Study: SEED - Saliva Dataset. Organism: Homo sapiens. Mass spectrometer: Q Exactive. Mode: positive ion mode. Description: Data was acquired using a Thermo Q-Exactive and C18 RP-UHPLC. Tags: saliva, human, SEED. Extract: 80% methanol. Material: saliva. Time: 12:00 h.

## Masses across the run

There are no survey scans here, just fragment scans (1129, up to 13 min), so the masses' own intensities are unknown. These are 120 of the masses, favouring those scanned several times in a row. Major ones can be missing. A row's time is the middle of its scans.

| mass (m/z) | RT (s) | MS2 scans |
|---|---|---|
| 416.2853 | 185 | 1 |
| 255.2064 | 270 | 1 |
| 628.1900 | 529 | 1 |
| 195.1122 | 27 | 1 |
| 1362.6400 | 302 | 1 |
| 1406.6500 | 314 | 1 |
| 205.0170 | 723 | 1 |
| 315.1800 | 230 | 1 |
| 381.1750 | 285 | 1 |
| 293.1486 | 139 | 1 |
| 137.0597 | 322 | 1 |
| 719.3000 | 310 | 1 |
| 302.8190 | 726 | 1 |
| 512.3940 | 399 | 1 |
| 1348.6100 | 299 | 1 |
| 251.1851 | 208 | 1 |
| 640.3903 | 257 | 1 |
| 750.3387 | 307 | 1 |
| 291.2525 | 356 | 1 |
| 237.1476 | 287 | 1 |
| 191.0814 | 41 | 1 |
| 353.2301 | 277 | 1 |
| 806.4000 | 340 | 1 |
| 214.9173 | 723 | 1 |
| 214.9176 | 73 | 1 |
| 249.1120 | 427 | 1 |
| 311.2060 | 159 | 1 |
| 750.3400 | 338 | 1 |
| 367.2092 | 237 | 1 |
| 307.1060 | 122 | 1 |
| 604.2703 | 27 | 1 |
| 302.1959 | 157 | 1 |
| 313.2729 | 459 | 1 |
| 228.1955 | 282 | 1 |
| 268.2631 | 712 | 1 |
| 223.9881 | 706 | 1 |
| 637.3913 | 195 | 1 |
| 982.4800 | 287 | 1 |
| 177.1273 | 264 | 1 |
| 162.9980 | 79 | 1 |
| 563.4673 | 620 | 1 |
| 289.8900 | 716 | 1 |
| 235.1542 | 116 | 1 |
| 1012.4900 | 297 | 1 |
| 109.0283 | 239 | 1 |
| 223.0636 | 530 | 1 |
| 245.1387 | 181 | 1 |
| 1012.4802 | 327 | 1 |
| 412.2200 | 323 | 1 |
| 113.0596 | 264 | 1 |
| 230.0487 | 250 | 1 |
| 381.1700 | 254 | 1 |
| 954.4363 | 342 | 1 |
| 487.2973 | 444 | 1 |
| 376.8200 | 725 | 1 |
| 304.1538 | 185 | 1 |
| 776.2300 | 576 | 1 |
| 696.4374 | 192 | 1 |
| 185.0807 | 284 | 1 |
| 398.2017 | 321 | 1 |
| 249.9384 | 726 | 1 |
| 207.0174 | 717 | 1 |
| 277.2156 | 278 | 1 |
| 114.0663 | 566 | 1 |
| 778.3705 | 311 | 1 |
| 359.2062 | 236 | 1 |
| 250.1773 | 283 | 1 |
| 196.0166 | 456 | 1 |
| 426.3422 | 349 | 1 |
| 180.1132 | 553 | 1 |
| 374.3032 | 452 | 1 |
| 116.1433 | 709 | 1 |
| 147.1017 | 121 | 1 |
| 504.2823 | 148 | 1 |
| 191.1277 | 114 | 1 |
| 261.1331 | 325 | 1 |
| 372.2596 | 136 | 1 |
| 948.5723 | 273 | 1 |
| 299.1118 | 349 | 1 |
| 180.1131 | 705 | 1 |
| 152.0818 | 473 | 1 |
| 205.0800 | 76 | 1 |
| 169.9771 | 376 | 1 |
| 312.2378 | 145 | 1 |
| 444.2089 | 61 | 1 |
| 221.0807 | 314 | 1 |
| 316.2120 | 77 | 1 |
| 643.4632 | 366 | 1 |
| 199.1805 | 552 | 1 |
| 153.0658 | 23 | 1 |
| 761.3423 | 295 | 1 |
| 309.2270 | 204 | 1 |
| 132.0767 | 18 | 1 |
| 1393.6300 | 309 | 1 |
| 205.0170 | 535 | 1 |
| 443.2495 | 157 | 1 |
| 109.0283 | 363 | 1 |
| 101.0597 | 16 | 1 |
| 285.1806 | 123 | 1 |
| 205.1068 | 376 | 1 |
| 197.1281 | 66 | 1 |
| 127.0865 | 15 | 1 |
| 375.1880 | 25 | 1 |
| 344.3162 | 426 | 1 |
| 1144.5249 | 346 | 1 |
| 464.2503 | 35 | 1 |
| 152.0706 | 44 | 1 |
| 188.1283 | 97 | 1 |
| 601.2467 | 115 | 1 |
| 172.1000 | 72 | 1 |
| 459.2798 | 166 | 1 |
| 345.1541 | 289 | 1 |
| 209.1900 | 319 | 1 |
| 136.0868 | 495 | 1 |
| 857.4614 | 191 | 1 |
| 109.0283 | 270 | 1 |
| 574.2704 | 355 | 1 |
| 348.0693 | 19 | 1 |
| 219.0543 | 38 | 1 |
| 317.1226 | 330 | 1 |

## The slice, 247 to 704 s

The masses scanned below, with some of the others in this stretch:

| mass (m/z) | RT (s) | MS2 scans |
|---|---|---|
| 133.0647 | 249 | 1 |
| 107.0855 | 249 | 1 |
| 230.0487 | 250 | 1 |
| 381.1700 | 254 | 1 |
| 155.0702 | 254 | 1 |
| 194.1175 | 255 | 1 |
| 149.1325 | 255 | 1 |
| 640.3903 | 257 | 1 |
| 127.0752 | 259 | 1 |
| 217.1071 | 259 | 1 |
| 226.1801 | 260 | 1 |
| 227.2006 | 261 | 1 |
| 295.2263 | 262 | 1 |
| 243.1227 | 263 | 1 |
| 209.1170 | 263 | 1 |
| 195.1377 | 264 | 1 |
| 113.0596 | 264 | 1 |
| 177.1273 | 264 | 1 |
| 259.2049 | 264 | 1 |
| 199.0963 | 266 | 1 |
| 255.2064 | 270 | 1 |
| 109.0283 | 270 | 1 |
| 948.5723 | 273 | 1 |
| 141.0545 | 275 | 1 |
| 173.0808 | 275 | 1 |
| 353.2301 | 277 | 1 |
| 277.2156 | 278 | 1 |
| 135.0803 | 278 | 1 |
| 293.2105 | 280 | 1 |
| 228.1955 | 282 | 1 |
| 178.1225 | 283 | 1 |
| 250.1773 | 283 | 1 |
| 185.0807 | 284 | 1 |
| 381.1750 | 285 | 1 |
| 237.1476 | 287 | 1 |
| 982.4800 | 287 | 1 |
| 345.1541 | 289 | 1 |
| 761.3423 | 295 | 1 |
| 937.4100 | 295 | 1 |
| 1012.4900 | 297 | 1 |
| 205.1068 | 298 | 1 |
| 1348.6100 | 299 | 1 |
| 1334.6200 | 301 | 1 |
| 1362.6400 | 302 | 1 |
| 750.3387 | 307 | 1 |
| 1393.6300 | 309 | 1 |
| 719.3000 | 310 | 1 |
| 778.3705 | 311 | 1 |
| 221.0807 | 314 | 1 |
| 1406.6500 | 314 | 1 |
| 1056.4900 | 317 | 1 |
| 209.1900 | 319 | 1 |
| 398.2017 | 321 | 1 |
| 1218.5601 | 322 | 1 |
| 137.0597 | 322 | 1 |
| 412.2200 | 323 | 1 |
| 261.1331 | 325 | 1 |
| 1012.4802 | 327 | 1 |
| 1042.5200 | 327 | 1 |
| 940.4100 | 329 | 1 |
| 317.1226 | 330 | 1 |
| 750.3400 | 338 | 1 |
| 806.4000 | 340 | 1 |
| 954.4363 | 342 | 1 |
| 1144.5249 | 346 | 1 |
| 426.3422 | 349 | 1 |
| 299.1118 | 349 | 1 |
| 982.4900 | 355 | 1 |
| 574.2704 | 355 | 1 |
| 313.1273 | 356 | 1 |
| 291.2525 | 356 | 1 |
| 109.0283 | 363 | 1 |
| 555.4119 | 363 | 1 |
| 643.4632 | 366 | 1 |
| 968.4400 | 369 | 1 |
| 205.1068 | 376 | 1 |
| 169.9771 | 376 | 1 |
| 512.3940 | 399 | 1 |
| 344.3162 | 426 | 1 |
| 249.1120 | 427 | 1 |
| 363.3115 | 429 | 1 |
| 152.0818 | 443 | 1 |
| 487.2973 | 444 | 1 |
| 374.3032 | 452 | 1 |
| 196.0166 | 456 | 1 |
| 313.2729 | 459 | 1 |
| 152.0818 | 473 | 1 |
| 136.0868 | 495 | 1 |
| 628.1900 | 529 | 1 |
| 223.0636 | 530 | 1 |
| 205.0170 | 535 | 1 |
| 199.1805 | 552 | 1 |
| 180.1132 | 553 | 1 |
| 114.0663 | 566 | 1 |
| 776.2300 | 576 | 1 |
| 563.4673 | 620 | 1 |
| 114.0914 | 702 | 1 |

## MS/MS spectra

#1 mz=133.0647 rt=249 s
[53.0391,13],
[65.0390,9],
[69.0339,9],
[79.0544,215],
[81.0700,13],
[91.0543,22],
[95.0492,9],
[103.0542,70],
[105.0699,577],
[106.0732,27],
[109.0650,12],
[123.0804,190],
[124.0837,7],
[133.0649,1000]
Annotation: The ion is C9H9O+.
Peak assignments: 79.0544: C6H7+ (C3H2O lost); 103.0542: C8H7+ (CH2O lost); 105.0699: C8H9+ (CO lost); 133.0649: C9H9O+ precursor

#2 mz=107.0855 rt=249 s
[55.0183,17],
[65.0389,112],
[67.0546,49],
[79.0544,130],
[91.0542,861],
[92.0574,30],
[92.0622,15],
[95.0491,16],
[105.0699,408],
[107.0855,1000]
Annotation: The ion is C8H11+.
Peak assignments: 65.0389: C5H5+ (C3H6 lost); 67.0546: C5H7+ (C3H4 lost); 79.0544: C6H7+ (C2H4 lost); 91.0542: C7H7+ (CH4 lost); 107.0855: C8H11+ precursor

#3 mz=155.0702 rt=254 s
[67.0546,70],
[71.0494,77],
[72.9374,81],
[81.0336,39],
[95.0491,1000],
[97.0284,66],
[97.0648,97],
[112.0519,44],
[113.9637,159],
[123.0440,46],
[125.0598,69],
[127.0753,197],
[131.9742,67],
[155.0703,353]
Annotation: Level 3: related to the [M+H]+ ion of 3,4-Dimethoxy-5-hydroxybenzaldehyde, COc1cc(C=O)cc(O)c1OC, with -CO (-27.9949 Da). That gives C8H10O3 ([M+H]+). The link is tentative.
Peak assignments: 67.0546: C5H7+ (C3H4O3 lost); 95.0491: C6H7O+ (C2H4O2 lost); 97.0284: C5H5O2+ (C3H6O lost); 123.0440: C7H7O2+ (CH4O lost); 127.0753: C7H11O2+ (CO lost); 155.0703: C8H11O3+ precursor

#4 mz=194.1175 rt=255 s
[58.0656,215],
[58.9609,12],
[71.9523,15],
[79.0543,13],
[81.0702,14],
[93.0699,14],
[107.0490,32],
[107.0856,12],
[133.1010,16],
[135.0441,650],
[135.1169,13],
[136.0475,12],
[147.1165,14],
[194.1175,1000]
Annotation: The ion is C11H16NO2+.
Peak assignments: 58.0656: C3H8N+; 107.0490: C7H7O+ (C4H9NO lost); 135.0441: C8H7O2+ (C3H9N lost); 194.1175: C11H16NO2+ precursor

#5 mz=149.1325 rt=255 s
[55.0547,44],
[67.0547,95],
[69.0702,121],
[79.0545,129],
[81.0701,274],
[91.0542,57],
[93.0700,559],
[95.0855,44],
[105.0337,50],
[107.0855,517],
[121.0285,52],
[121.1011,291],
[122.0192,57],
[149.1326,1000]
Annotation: The ion is C11H17+.
Peak assignments: 55.0547: C4H7+ (C7H10 lost); 67.0547: C5H7+ (C6H10 lost); 69.0702: C5H9+ (C6H8 lost); 79.0545: C6H7+ (C5H10 lost); 81.0701: C6H9+ (C5H8 lost); 91.0542: C7H7+ (C4H10 lost); 93.0700: C7H9+ (C4H8 lost); 95.0855: C7H11+ (C4H6 lost); 107.0855: C8H11+ (C3H6 lost); 121.1011: C9H13+ (C2H4 lost); 149.1326: C11H17+ precursor

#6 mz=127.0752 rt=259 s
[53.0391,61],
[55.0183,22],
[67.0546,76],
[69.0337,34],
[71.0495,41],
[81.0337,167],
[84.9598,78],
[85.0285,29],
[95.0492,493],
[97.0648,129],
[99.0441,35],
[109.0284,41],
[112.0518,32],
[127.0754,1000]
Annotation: C7H11O2+; most likely C7H10O2 as [M+H]+. No structure assigned.
Peak assignments: 53.0391: C4H5+ (C3H6O2 lost); 55.0183: C3H3O+ (C4H8O lost); 67.0546: C5H7+ (C2H4O2 lost); 69.0337: C4H5O+ (C3H6O lost); 71.0495: C4H7O+ (C3H4O lost); 81.0337: C5H5O+ (C2H6O lost); 85.0285: C4H5O2+ (C3H6 lost); 95.0492: C6H7O+ (CH4O lost); 97.0648: C6H9O+ (CH2O lost); 99.0441: C5H7O2+ (C2H4 lost); 127.0754: C7H11O2+ precursor

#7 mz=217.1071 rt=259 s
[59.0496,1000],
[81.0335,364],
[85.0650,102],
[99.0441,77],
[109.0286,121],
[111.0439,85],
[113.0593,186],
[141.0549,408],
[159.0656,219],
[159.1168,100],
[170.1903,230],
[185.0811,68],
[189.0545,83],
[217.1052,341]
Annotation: The ion is C10H17O5+.
Peak assignments: 59.0496: C3H7O+; 81.0335: C5H5O+; 85.0650: C5H9O+; 99.0441: C5H7O2+; 109.0286: C6H5O2+; 111.0439: C6H7O2+; 113.0593: C6H9O2+; 141.0549: C7H9O3+ (C3H8O2 lost); 159.0656: C7H11O4+ (C3H6O lost); 185.0811: C9H13O4+ (CH4O lost); 217.1052: C10H17O5+ precursor

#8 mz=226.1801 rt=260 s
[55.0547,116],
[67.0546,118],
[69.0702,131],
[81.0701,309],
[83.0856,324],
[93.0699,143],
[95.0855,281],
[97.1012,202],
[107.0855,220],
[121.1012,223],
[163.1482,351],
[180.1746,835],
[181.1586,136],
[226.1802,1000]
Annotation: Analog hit: FA 13:1;O2 | [M+H-H2O]+ | delta -0.9840 | +HN -O. That gives C13H24NO2+. Reads as O replaced by NH (such as acid to amide). The scaffold is a hypothesis.
Peak assignments: 55.0547: C4H7+; 67.0546: C5H7+; 69.0702: C5H9+; 81.0701: C6H9+; 83.0856: C6H11+; 93.0699: C7H9+; 95.0855: C7H11+; 97.1012: C7H13+; 107.0855: C8H11+; 121.1012: C9H13+; 163.1482: C12H19+ (CH5NO2 lost); 180.1746: C12H22N+ (CH2O2 lost); 181.1586: C12H21O+ (CH3NO lost); 226.1802: C13H24NO2+ precursor

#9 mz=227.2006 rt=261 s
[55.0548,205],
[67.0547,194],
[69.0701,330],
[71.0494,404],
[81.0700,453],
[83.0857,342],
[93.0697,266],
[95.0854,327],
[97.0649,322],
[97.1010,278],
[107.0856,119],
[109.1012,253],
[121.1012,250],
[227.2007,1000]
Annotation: The ion is C14H27O2+. Likely class: Fatty Acyls.
Peak assignments: 55.0548: C4H7+; 67.0547: C5H7+; 69.0701: C5H9+; 71.0494: C4H7O+; 81.0700: C6H9+; 83.0857: C6H11+; 93.0697: C7H9+; 95.0854: C7H11+; 97.0649: C6H9O+; 97.1010: C7H13+; 107.0856: C8H11+; 109.1012: C8H13+; 121.1012: C9H13+; 227.2007: C14H27O2+ precursor

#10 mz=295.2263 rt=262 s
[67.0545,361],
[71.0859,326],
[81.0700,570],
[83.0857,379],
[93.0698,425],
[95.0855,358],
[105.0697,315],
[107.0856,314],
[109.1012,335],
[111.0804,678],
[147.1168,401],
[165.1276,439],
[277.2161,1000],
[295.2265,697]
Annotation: The ion is C18H31O3+.
Peak assignments: 67.0545: C5H7+; 71.0859: C5H11+; 81.0700: C6H9+; 83.0857: C6H11+; 93.0698: C7H9+; 95.0855: C7H11+; 105.0697: C8H9+; 107.0856: C8H11+; 109.1012: C8H13+; 111.0804: C7H11O+; 147.1168: C11H15+; 165.1276: C11H17O+; 277.2161: C18H29O2+ (H2O lost); 295.2265: C18H31O3+ precursor

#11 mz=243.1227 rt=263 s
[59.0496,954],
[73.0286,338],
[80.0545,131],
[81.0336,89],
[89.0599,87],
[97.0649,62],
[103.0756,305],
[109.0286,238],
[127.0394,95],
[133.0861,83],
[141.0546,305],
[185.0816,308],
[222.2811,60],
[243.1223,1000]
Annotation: The ion is C12H19O5+.
Peak assignments: 59.0496: C3H7O+; 73.0286: C3H5O2+; 81.0336: C5H5O+; 89.0599: C4H9O2+; 97.0649: C6H9O+; 103.0756: C5H11O2+; 109.0286: C6H5O2+; 127.0394: C6H7O3+; 133.0861: C6H13O3+; 141.0546: C7H9O3+; 185.0816: C9H13O4+ (C3H6O lost); 243.1223: C12H19O5+ precursor

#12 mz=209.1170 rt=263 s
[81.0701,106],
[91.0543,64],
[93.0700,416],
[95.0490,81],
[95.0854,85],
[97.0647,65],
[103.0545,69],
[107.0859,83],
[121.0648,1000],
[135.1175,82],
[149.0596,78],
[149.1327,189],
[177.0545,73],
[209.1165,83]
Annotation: The ion is C12H17O3+.
Peak assignments: 81.0701: C6H9+; 91.0543: C7H7+; 93.0700: C7H9+; 95.0490: C6H7O+; 95.0854: C7H11+; 97.0647: C6H9O+; 103.0545: C8H7+; 107.0859: C8H11+; 121.0648: C8H9O+ (C4H8O2 lost); 135.1175: C10H15+ (C2H2O3 lost); 149.0596: C9H9O2+ (C3H8O lost); 209.1165: C12H17O3+ precursor

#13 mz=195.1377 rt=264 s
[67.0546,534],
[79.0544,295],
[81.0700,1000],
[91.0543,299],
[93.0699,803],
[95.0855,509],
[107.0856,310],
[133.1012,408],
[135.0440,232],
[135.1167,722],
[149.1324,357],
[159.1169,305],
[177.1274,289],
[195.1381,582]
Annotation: The ion is C12H19O2+.
Peak assignments: 67.0546: C5H7+; 79.0544: C6H7+; 81.0700: C6H9+; 91.0543: C7H7+; 93.0699: C7H9+; 95.0855: C7H11+; 107.0856: C8H11+ (C4H8O2 lost); 133.1012: C10H13+ (C2H6O2 lost); 135.1167: C10H15+ (C2H4O2 lost); 149.1324: C11H17+ (CH2O2 lost); 159.1169: C12H15+ (2 H2O lost); 177.1274: C12H17O+ (H2O lost); 195.1381: C12H19O2+ precursor

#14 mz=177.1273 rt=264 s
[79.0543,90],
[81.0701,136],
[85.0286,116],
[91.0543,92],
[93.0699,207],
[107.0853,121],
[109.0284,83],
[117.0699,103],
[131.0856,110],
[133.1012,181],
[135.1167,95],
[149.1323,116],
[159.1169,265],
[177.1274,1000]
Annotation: The ion is C12H17O+.
Peak assignments: 79.0543: C6H7+ (C6H10O lost); 81.0701: C6H9+ (C6H8O lost); 91.0543: C7H7+ (C5H10O lost); 93.0699: C7H9+ (C5H8O lost); 107.0853: C8H11+ (C4H6O lost); 117.0699: C9H9+ (C3H8O lost); 131.0856: C10H11+ (C2H6O lost); 133.1012: C10H13+ (C2H4O lost); 135.1167: C10H15+ (C2H2O lost); 149.1323: C11H17+ (CO lost); 159.1169: C12H15+ (H2O lost); 177.1274: C12H17O+ precursor

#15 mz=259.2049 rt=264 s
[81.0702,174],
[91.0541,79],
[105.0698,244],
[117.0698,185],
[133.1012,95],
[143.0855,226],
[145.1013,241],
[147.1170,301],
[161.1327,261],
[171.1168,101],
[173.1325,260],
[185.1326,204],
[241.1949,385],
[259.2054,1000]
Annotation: The ion is C18H27O+. Likely class: Fatty Acyls.
Peak assignments: 81.0702: C6H9+; 91.0541: C7H7+; 105.0698: C8H9+; 117.0698: C9H9+; 133.1012: C10H13+; 143.0855: C11H11+; 145.1013: C11H13+; 147.1170: C11H15+; 161.1327: C12H17+ (C6H10O lost); 171.1168: C13H15+ (C5H12O lost); 173.1325: C13H17+ (C5H10O lost); 185.1326: C14H17+ (C4H10O lost); 241.1949: C18H25+ (H2O lost); 259.2054: C18H27O+ precursor

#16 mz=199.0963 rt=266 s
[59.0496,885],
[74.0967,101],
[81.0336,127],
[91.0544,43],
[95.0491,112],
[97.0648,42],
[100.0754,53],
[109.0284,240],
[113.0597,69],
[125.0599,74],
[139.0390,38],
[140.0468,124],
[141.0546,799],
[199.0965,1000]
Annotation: The ion is C10H15O4+.
Peak assignments: 59.0496: C3H7O+; 81.0336: C5H5O+; 91.0544: C7H7+; 95.0491: C6H7O+; 97.0648: C6H9O+; 109.0284: C6H5O2+ (C4H10O2 lost); 113.0597: C6H9O2+ (C4H6O2 lost); 125.0599: C7H9O2+ (C3H6O2 lost); 139.0390: C7H7O3+ (C3H8O lost); 140.0468: C7H8O3+•; 141.0546: C7H9O3+ (C3H6O lost); 199.0965: C10H15O4+ precursor

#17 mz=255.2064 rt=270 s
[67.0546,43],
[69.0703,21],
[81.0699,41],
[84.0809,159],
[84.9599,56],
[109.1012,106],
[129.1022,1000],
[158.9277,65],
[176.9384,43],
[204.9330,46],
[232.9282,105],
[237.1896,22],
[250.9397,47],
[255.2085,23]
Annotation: The ion is C14H27N2O2+.
Peak assignments: 67.0546: C5H7+; 81.0699: C6H9+; 84.0809: C5H10N+; 109.1012: C8H13+; 129.1022: C6H13N2O+; 255.2085: C14H27N2O2+ precursor

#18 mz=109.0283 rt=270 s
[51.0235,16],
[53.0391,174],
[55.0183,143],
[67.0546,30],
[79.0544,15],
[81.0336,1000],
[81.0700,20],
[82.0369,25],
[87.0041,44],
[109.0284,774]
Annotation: The ion is C6H5O2+.
Peak assignments: 53.0391: C4H5+ (C2O2 lost); 55.0183: C3H3O+ (C3H2O lost); 81.0336: C5H5O+ (CO lost); 109.0284: C6H5O2+ precursor

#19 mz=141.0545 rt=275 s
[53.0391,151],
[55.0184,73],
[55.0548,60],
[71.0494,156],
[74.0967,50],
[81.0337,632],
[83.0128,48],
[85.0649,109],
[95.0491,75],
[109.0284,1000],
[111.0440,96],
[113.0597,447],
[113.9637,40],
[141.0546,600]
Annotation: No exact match. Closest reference: Phloroglucinol, Oc1cc(O)cc(O)c1 ([M+H]+ 127.0390), shifted by +14.0157 (+CH2). That gives C7H8O3 ([M+H]+). Treat the relationship as a lead only.
Peak assignments: 53.0391: C4H5+ (C3H4O3 lost); 71.0494: C4H7O+ (C3H2O2 lost); 81.0337: C5H5O+ (C2H4O2 lost); 83.0128: C4H3O2+ (C3H6O lost); 85.0649: C5H9O+ (C2O2 lost); 95.0491: C6H7O+ (CH2O2 lost); 109.0284: C6H5O2+ (CH4O lost); 113.0597: C6H9O2+ (CO lost); 141.0546: C7H9O3+ precursor

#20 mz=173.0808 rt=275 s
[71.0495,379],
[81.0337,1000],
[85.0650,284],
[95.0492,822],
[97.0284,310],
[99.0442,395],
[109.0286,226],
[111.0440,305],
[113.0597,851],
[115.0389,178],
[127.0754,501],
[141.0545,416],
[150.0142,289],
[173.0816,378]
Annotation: The ion is C8H13O4+.
Peak assignments: 71.0495: C4H7O+; 81.0337: C5H5O+ (C3H8O3 lost); 85.0650: C5H9O+ (C3H4O3 lost); 95.0492: C6H7O+ (C2H6O3 lost); 97.0284: C5H5O2+ (C3H8O2 lost); 99.0442: C5H7O2+ (C3H6O2 lost); 109.0286: C6H5O2+; 111.0440: C6H7O2+ (C2H6O2 lost); 113.0597: C6H9O2+ (C2H4O2 lost); 115.0389: C5H7O3+ (C3H6O lost); 127.0754: C7H11O2+ (CH2O2 lost); 141.0545: C7H9O3+ (CH4O lost); 173.0816: C8H13O4+ precursor

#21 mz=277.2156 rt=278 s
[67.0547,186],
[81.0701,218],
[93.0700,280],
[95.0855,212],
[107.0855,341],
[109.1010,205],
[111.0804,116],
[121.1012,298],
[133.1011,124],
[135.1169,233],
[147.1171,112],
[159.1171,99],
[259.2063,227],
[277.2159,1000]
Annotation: The ion is C18H29O2+.
Peak assignments: 67.0547: C5H7+; 81.0701: C6H9+; 93.0700: C7H9+; 95.0855: C7H11+; 107.0855: C8H11+; 109.1010: C8H13+; 111.0804: C7H11O+; 121.1012: C9H13+; 133.1011: C10H13+; 135.1169: C10H15+; 147.1171: C11H15+; 159.1171: C12H15+; 259.2063: C18H27O+ (H2O lost); 277.2159: C18H29O2+ precursor

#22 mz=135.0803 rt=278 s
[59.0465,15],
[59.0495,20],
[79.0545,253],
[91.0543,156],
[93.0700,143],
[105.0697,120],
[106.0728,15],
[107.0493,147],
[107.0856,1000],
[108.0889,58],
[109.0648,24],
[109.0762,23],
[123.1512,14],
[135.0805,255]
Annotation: The ion is C9H11O+.
Peak assignments: 79.0545: C6H7+ (C3H4O lost); 91.0543: C7H7+ (C2H4O lost); 93.0700: C7H9+ (C2H2O lost); 105.0697: C8H9+ (CH2O lost); 107.0493: C7H7O+ (C2H4 lost); 107.0856: C8H11+ (CO lost); 135.0805: C9H11O+ precursor

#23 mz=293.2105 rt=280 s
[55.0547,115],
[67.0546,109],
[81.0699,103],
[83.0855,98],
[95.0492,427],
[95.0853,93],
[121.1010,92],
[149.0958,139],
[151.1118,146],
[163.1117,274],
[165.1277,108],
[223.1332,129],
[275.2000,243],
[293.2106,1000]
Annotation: The ion is C18H29O3+.
Peak assignments: 55.0547: C4H7+; 67.0546: C5H7+; 81.0699: C6H9+; 83.0855: C6H11+; 95.0492: C6H7O+; 95.0853: C7H11+; 121.1010: C9H13+; 149.0958: C10H13O+; 151.1118: C10H15O+; 163.1117: C11H15O+; 165.1277: C11H17O+; 223.1332: C13H19O3+ (C5H10 lost); 275.2000: C18H27O2+ (H2O lost); 293.2106: C18H29O3+ precursor

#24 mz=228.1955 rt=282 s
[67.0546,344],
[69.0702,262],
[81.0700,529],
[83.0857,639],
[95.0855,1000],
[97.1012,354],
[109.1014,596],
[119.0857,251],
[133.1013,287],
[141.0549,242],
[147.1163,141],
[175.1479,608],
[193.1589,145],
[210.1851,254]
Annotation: The ion is C13H26NO2+.
Peak assignments: 67.0546: C5H7+; 69.0702: C5H9+; 81.0700: C6H9+; 83.0857: C6H11+; 95.0855: C7H11+; 97.1012: C7H13+; 109.1014: C8H13+; 119.0857: C9H11+; 133.1013: C10H13+; 147.1163: C11H15+; 175.1479: C13H19+ (2 H2O + NH3 lost); 193.1589: C13H21O+ (H2O + NH3 lost); 210.1851: C13H24NO+ (H2O lost)

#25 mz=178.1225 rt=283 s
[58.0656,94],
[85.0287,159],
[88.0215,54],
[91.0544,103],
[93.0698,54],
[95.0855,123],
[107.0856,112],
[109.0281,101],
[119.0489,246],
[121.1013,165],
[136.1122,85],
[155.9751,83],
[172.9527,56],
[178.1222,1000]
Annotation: The ion is C11H16NO+.
Peak assignments: 58.0656: C3H8N+; 91.0544: C7H7+ (C4H9NO lost); 93.0698: C7H9+ (C4H7NO lost); 95.0855: C7H11+ (C4H5NO lost); 107.0856: C8H11+ (C3H5NO lost); 119.0489: C8H7O+ (C3H9N lost); 121.1013: C9H13+ (C2H3NO lost); 136.1122: C9H14N+ (C2H2O lost); 178.1222: C11H16NO+ precursor
Chance of each structure for C11H16NO [M]+: (2-formylphenyl)methyl-trimethylazanium, C[N+](C)(C)Cc1ccccc1C=O, p=21%; trimethyl(phenacyl)azanium, C[N+](C)(C)CC(=O)c1ccccc1, p=16%; (4-formylphenyl)methyl-trimethylazanium, C[N+](C)(C)Cc1ccc(C=O)cc1, p=11%; (3-formylphenyl)methyl-trimethylazanium, C[N+](C)(C)Cc1cccc(C=O)c1, p=8%; other, p=44%

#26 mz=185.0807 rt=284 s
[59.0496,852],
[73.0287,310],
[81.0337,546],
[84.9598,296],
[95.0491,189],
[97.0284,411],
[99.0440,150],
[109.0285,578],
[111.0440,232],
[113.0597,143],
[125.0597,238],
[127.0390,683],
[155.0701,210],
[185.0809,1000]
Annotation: The ion is C9H13O4+.
Peak assignments: 59.0496: C3H7O+; 73.0287: C3H5O2+; 81.0337: C5H5O+; 95.0491: C6H7O+ (C3H6O3 lost); 97.0284: C5H5O2+ (C4H8O2 lost); 99.0440: C5H7O2+ (C4H6O2 lost); 109.0285: C6H5O2+ (C3H8O2 lost); 111.0440: C6H7O2+ (C3H6O2 lost); 113.0597: C6H9O2+ (C3H4O2 lost); 125.0597: C7H9O2+ (C2H4O2 lost); 127.0390: C6H7O3+ (C3H6O lost); 155.0701: C8H11O3+ (CH2O lost); 185.0809: C9H13O4+ precursor

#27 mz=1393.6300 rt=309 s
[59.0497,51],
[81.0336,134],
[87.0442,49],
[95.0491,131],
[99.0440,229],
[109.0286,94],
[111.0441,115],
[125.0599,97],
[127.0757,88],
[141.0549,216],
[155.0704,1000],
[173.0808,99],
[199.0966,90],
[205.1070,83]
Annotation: Small ions: 155.0704 C8H11O3+, 141.0549 C7H9O3+, 127.0757 C7H11O2+, 125.0599 C7H9O2+, 111.0441 C6H7O2+, 109.0286 C6H5O2+, 99.0440 C5H7O2+, 95.0491 C6H7O+, 81.0336 C5H5O+, 59.0497 C3H7O+.

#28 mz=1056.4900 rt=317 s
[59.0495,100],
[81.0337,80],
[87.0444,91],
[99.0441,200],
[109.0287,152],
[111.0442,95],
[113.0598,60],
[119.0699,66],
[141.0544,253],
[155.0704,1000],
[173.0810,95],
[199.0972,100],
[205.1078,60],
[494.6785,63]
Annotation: Small ions: 173.0810 C8H13O4+, 155.0704 C8H11O3+, 141.0544 C7H9O3+, 119.0699 C5H11O3+, 113.0598 C6H9O2+, 111.0442 C6H7O2+, 109.0287 C6H5O2+, 99.0441 C5H7O2+, 87.0444 C4H7O2+, 81.0337 C5H5O+, 59.0495 C3H7O+.

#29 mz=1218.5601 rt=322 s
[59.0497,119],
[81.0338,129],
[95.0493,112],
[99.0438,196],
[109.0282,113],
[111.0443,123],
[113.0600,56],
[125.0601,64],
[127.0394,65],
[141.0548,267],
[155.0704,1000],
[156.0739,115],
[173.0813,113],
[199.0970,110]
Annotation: Small ions: 155.0704 C8H11O3+, 141.0548 C7H9O3+, 127.0394 C6H7O3+, 125.0601 C7H9O2+, 113.0600 C6H9O2+, 111.0443 C6H7O2+, 109.0282 C6H5O2+, 95.0493 C6H7O+, 81.0338 C5H5O+, 59.0497 C3H7O+.

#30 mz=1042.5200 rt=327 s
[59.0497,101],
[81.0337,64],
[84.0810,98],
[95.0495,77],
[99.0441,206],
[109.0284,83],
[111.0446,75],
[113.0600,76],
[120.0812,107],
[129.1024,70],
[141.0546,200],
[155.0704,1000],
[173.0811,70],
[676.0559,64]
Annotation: Small ions: 173.0811 C8H13O4+, 155.0704 C8H11O3+, 141.0546 C7H9O3+, 129.1024 C6H13N2O+, 120.0812 C8H10N+, 113.0600 C6H9O2+, 111.0446 C6H7O2+, 109.0284 C6H5O2+, 99.0441 C5H7O2+, 95.0495 C6H7O+, 84.0810 C5H10N+, 81.0337 C5H5O+, 59.0497 C3H7O+.

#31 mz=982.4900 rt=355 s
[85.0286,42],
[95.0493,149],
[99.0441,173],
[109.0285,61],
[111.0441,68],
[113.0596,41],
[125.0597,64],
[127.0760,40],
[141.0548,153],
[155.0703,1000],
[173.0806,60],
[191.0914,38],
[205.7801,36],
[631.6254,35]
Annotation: Small ions: 155.0703 C8H11O3+, 141.0548 C7H9O3+, 125.0597 C7H9O2+, 111.0441 C6H7O2+, 109.0285 C6H5O2+, 99.0441 C5H7O2+, 95.0493 C6H7O+.

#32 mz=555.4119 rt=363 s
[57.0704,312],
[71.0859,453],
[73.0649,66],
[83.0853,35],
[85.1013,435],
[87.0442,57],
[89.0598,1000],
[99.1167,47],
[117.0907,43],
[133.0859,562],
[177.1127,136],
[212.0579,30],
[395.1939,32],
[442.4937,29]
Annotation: [M+H]+ of C28H58O10; a weak lead is CCCCCCCCCCOCCOCCOCCOCCOCCOCCOCCOCCOCCO or something close to it. Likely class: Organooxygen compounds.
Peak assignments: 57.0704: C4H9+; 71.0859: C5H11+; 73.0649: C4H9O+; 85.1013: C6H13+; 87.0442: C4H7O2+; 89.0598: C4H9O2+; 99.1167: C7H15+; 117.0907: C6H13O2+; 133.0859: C6H13O3+; 177.1127: C8H17O4+

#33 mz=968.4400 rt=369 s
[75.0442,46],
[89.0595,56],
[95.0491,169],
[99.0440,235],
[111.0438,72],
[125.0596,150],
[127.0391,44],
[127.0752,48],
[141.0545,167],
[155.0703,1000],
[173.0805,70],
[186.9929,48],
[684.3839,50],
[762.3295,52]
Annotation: Small ions: 155.0703 C8H11O3+, 141.0545 C7H9O3+, 125.0596 C7H9O2+, 111.0438 C6H7O2+, 99.0440 C5H7O2+, 95.0491 C6H7O+, 89.0595 C4H9O2+.

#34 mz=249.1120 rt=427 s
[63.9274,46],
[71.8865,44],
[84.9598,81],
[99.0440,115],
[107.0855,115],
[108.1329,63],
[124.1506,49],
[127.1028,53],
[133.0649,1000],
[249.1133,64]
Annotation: C14H17O4+; most likely C14H16O4 as [M+H]+. No structure assigned.
Peak assignments: 99.0440: C5H7O2+; 107.0855: C8H11+; 133.0649: C9H9O+; 249.1133: C14H17O4+ precursor

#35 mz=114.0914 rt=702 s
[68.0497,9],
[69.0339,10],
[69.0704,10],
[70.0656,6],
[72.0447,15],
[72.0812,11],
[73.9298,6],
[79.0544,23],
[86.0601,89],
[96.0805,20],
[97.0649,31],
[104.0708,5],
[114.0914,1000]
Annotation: The ion is C6H12NO+.
Peak assignments: 68.0497: C4H6N+ (C2H6O lost); 69.0339: C4H5O+ (C2H7N lost); 69.0704: C5H9+ (CH3NO lost); 70.0656: C4H8N+ (C2H4O lost); 72.0447: C3H6NO+ (C3H6 lost); 72.0812: C4H10N+ (C2H2O lost); 79.0544: C6H7+ (H2O + NH3 lost); 86.0601: C4H8NO+ (C2H4 lost); 96.0805: C6H10N+ (H2O lost); 97.0649: C6H9O+ (NH3 lost); 114.0914: C6H12NO+ precursor

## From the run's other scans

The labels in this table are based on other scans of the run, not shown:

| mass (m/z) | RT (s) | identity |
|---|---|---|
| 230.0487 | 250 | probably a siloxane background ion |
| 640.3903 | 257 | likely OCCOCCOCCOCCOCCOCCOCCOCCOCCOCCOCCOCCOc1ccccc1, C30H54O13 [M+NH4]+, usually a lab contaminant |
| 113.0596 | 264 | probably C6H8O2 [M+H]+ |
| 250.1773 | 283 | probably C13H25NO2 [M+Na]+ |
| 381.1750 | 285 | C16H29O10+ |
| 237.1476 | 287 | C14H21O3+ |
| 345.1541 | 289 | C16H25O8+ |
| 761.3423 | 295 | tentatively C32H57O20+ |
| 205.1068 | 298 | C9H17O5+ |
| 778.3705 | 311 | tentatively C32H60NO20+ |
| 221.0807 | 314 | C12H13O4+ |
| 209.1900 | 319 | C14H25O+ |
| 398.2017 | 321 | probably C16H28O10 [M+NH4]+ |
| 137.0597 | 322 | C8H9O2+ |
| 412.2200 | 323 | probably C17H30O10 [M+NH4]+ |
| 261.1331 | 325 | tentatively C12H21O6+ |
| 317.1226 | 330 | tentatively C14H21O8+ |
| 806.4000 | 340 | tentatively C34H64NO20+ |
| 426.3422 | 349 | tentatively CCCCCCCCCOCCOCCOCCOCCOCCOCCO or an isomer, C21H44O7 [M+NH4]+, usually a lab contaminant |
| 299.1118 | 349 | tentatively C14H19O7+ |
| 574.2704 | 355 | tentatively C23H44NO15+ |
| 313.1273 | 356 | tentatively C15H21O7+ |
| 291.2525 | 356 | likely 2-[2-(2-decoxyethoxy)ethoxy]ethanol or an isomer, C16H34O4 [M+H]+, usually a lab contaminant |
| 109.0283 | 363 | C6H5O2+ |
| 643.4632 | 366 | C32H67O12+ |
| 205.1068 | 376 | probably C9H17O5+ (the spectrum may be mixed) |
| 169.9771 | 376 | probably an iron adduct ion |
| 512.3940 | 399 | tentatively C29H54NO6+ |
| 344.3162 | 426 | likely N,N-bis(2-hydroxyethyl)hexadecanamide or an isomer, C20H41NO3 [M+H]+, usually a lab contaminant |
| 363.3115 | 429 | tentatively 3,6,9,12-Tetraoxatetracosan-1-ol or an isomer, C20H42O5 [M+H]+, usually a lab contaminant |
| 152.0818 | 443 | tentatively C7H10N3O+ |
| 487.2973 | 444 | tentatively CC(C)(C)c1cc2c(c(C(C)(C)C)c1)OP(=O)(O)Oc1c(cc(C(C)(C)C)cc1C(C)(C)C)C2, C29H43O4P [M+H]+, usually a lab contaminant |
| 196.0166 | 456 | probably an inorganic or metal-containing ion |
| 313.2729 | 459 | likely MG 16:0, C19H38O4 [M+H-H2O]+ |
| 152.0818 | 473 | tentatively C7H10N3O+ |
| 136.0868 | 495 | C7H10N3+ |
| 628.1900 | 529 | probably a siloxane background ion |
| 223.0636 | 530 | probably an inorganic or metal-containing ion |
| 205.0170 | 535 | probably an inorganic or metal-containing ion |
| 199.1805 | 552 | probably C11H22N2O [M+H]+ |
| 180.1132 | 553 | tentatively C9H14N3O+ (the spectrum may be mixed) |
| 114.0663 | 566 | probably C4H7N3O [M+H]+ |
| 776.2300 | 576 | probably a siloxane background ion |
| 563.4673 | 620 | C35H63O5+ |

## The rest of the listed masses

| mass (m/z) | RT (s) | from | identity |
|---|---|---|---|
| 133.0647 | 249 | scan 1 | C9H9O+ |
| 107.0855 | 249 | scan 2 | C8H11+ |
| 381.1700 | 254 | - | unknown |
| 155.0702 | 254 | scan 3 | probably C8H10O3 [M+H]+ |
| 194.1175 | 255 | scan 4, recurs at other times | C11H16NO2+ (perhaps background, or a peak's tail) |
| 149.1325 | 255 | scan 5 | C11H17+ |
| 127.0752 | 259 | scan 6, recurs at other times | probably C7H10O2 [M+H]+ (perhaps background, or a peak's tail) |
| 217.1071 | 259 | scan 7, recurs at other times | C10H17O5+ (perhaps background, or a peak's tail) |
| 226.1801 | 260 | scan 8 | C13H24NO2+ |
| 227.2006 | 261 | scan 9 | C14H27O2+ |
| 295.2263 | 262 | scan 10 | C18H31O3+ |
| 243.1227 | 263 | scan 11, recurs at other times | C12H19O5+ (perhaps background, or a peak's tail) |
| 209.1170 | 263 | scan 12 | C12H17O3+ |
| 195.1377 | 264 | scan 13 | C12H19O2+ |
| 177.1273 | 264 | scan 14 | C12H17O+ |
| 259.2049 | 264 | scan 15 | C18H27O+ |
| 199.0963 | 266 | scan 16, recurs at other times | C10H15O4+ (perhaps background, or a peak's tail) |
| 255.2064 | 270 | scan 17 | C14H27N2O2+ |
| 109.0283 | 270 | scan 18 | C6H5O2+ |
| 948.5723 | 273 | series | probably a PEG-type polymer or detergent, in a series 44.026 Da apart in neutral mass |
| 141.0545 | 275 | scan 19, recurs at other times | probably C7H8O3 [M+H]+ (perhaps background, or a peak's tail) |
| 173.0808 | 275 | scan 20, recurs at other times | C8H13O4+ (perhaps background, or a peak's tail) |
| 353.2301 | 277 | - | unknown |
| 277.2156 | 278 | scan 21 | C18H29O2+ |
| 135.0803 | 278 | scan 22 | C9H11O+ |
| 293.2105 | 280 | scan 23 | C18H29O3+ |
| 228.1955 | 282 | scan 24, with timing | probably [M+H]+ of the molecule that gives 250.1773 (C13H25NO2) |
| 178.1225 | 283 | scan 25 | C11H16NO+ |
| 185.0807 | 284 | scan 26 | C9H13O4+ |
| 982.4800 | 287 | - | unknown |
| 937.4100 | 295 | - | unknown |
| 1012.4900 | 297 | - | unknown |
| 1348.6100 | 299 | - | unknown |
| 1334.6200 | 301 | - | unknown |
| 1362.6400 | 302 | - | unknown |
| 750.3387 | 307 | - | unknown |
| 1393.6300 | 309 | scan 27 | unknown |
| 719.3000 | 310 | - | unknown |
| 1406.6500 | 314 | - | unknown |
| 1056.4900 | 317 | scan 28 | unknown |
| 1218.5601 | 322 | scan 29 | unknown |
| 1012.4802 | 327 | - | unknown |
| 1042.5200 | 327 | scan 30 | unknown |
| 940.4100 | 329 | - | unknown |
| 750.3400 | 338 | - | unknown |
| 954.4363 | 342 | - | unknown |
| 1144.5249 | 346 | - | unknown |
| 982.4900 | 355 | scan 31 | unknown |
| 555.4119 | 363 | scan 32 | tentatively CCCCCCCCCCOCCOCCOCCOCCOCCOCCOCCOCCOCCO or an isomer, C28H58O10 [M+H]+, usually a lab contaminant |
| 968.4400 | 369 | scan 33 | unknown |
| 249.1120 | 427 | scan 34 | probably C14H16O4 [M+H]+ |
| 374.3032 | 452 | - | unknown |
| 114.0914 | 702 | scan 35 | C6H12NO+ |

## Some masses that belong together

- At 283 s, 2 masses probably come from one molecule, C13H25NO2: 250.1773 [M+Na]+ and 228.1955 [M+H]+.